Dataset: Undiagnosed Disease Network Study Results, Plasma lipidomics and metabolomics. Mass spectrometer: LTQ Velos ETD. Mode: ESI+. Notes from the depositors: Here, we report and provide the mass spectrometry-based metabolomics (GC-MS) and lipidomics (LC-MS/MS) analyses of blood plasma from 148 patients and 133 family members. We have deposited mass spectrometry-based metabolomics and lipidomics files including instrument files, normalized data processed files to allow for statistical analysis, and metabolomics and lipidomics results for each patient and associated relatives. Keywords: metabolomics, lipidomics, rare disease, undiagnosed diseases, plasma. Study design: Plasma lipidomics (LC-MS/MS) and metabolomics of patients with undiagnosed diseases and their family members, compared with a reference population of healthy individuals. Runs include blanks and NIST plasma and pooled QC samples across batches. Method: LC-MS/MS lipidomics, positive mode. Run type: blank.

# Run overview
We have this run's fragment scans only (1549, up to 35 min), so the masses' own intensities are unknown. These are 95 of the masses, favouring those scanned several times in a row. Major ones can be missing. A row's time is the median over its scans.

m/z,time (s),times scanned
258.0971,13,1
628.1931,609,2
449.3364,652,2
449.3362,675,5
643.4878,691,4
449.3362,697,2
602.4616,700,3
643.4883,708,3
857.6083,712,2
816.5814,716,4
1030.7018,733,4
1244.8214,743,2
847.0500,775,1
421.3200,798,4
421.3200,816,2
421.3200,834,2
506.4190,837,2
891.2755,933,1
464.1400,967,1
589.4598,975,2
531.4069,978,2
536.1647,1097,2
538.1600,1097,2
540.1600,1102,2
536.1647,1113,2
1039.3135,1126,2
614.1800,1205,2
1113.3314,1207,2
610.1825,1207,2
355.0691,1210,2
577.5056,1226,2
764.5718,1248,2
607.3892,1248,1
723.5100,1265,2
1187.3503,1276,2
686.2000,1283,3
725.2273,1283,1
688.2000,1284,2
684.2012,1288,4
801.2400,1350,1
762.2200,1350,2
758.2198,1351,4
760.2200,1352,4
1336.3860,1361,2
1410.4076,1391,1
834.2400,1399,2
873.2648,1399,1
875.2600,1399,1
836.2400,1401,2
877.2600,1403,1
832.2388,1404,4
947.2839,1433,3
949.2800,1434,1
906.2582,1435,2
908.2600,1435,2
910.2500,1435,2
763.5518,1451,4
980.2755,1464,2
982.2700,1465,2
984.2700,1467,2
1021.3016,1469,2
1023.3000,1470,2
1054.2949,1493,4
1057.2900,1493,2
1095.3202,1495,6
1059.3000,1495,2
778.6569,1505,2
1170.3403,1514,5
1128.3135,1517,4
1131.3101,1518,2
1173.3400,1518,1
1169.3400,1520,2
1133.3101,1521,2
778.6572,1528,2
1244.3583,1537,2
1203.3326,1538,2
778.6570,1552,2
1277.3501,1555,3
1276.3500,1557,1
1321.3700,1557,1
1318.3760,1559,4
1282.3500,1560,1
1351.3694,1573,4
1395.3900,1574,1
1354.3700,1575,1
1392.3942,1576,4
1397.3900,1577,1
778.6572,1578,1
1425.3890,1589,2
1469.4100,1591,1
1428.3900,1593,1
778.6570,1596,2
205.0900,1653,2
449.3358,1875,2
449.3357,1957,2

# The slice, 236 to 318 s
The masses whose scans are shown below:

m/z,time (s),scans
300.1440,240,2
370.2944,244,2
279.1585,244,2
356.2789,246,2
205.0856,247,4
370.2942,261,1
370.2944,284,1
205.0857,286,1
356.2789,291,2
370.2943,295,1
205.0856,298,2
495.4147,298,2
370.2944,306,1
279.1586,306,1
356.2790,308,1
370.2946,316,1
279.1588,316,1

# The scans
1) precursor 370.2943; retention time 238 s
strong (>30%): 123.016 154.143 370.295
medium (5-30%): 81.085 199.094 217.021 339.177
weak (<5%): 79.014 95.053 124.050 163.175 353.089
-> Best ion formula, uncertain: C21H40NO4+. A better scan would help confirm this. Some main peaks are unassigned, so the spectrum may be mixed.

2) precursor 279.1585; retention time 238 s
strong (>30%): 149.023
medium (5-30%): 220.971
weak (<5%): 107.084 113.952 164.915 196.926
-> Ion C16H23O4+, likely [M+H]+ of C16H22O4; structure open. Estimated probability 0.96. Class: Benzene and substituted derivatives.
Peaks:
  149.023 C8H5O3+ (loss of C8H18O)

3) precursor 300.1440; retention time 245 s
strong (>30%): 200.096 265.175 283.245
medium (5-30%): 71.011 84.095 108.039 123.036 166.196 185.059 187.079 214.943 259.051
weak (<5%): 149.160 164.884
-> Best ion formula, uncertain: C14H22NO6+. A better scan would help confirm this. Some main peaks are unassigned, so the spectrum may be mixed.

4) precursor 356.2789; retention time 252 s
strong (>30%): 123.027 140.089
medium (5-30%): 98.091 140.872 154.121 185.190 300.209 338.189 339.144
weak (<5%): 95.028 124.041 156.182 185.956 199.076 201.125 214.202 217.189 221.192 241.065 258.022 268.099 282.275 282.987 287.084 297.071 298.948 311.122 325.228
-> Best ion formula, uncertain: C20H38NO4+. A better scan would help confirm this. Some main peaks are unassigned, so the spectrum may be mixed.

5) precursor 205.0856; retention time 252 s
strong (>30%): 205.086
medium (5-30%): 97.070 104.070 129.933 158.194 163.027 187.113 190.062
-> Best ion formula, uncertain: C12H13O3+. A better scan would help confirm this.

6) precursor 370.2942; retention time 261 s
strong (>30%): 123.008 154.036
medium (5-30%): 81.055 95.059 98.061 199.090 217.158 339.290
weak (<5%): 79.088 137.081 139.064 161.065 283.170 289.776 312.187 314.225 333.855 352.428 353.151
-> Best ion formula, uncertain: C21H40NO4+. A better scan would help confirm this. Estimated probability 0.78.

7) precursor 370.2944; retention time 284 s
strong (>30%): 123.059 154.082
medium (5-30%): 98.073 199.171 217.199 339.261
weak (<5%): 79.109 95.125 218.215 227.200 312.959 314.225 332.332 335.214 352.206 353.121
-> Best ion formula, uncertain: C21H40NO4+. A better scan would help confirm this. Some main peaks are unassigned, so the spectrum may be mixed.

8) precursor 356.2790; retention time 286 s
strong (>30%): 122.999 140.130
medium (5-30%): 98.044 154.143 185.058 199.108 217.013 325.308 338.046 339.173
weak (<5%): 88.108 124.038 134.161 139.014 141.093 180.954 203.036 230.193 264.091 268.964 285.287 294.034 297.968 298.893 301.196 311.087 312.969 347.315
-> Best ion formula, uncertain: C20H38NO4+. A better scan would help confirm this. Some main peaks are unassigned, so the spectrum may be mixed.

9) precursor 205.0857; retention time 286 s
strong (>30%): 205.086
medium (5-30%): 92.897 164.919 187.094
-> Best ion formula, uncertain: C12H13O3+. A better scan would help confirm this.

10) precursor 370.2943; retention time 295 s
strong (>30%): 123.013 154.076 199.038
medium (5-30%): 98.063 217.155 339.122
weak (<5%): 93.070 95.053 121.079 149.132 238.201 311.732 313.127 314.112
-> Best ion formula, uncertain: C21H40NO4+. A better scan would help confirm this. Some main peaks are unassigned, so the spectrum may be mixed.

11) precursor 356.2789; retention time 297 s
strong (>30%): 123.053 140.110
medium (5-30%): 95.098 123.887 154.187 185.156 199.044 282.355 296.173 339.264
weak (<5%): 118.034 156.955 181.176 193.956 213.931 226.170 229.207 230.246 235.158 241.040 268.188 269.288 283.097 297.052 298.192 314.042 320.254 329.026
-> Best ion formula, uncertain: C20H38NO4+.

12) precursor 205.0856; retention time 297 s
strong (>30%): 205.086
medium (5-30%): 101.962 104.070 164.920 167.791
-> Best ion formula, uncertain: C12H13O3+. A better scan would help confirm this.

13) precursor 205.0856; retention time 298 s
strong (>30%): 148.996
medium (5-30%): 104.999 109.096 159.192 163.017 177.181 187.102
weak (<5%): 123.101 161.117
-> Best ion formula, uncertain: C12H13O3+. A better scan would help confirm this. Some main peaks are unassigned, so the spectrum may be mixed.

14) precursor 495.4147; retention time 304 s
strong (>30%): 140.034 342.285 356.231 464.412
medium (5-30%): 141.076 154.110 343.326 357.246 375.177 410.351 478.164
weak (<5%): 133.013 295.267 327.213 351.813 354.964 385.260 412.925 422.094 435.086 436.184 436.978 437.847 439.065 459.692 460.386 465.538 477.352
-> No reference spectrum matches. No formula scored well. Low-mass fragments fit 141.076 C5H9N4O+, 140.034 C6H6NO3+.

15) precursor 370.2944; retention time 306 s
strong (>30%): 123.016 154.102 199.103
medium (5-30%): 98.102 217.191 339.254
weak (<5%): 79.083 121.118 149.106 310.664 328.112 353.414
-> Best ion formula, uncertain: C21H40NO4+. A better scan would help confirm this. Some main peaks are unassigned, so the spectrum may be mixed.

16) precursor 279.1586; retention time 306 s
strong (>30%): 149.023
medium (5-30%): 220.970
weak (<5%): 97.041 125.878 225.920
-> Ion C16H23O4+, likely [M+H]+ of C16H22O4; structure open. Estimated probability 0.74. Class: Benzene and substituted derivatives.
Peaks:
  149.023 C8H5O3+ (loss of C8H18O)
Ranked candidates for C16H22O4 [M+H]+:
  Diisobutyl phthalate, CC(C)COC(=O)c1ccccc1C(=O)OCC(C)C 26%
  Octyl hydrogen phthalate, CCCCCCCCOC(=O)c1ccccc1C(=O)O 7%
  Dibutyl phthalate, CCCCOC(=O)c1ccccc1C(=O)OCCCC 6%
  something else 61%

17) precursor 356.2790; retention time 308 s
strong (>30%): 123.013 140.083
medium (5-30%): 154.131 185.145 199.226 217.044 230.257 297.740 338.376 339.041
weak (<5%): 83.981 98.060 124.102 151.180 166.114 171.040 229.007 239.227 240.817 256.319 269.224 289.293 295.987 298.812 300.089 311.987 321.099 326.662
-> Best ion formula, uncertain: C20H38NO4+. A better scan would help confirm this. Some main peaks are unassigned, so the spectrum may be mixed.

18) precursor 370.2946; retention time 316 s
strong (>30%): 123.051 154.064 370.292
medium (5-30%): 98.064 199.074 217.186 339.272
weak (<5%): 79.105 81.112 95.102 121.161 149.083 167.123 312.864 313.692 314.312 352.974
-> Best ion formula, uncertain: C21H40NO4+. A better scan would help confirm this.

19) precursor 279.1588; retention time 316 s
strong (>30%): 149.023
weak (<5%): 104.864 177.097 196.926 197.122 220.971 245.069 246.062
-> Ion C16H23O4+, likely [M+H]+ of C16H22O4; structure open. Estimated probability 0.96. Class: Benzene and substituted derivatives.
Peaks:
  149.023 C8H5O3+ (loss of C8H18O)

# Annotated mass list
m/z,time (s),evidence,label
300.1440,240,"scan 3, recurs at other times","tentatively C14H22NO6+ (the spectrum may be mixed) (perhaps background, or a peak's tail)"
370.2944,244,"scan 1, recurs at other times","tentatively C21H40NO4+ (the spectrum may be mixed) (perhaps background, or a peak's tail)"
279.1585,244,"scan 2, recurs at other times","probably C16H22O4 [M+H]+ (perhaps background, or a peak's tail)"
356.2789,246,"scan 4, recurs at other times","tentatively C20H38NO4+ (the spectrum may be mixed) (perhaps background, or a peak's tail)"
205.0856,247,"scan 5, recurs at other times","tentatively C12H13O3+ (perhaps background, or a peak's tail)"
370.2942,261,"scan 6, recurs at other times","tentatively C21H40NO4+ (perhaps background, or a peak's tail)"
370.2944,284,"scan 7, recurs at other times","tentatively C21H40NO4+ (the spectrum may be mixed) (perhaps background, or a peak's tail)"
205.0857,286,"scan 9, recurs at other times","tentatively C12H13O3+ (perhaps background, or a peak's tail)"
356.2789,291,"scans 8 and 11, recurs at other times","tentatively C20H38NO4+ (the spectrum may be mixed) (perhaps background, or a peak's tail)"
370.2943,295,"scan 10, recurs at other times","tentatively C21H40NO4+ (the spectrum may be mixed) (perhaps background, or a peak's tail)"
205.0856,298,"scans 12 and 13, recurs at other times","tentatively C12H13O3+ (perhaps background, or a peak's tail)"
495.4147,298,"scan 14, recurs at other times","no label (perhaps background, or a peak's tail)"
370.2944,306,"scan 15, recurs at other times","tentatively C21H40NO4+ (the spectrum may be mixed) (perhaps background, or a peak's tail)"
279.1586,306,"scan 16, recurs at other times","probably C16H22O4 [M+H]+ (perhaps background, or a peak's tail)"
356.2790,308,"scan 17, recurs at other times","tentatively C20H38NO4+ (the spectrum may be mixed) (perhaps background, or a peak's tail)"
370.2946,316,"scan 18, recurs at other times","tentatively C21H40NO4+ (perhaps background, or a peak's tail)"
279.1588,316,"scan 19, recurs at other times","probably C16H22O4 [M+H]+ (perhaps background, or a peak's tail)"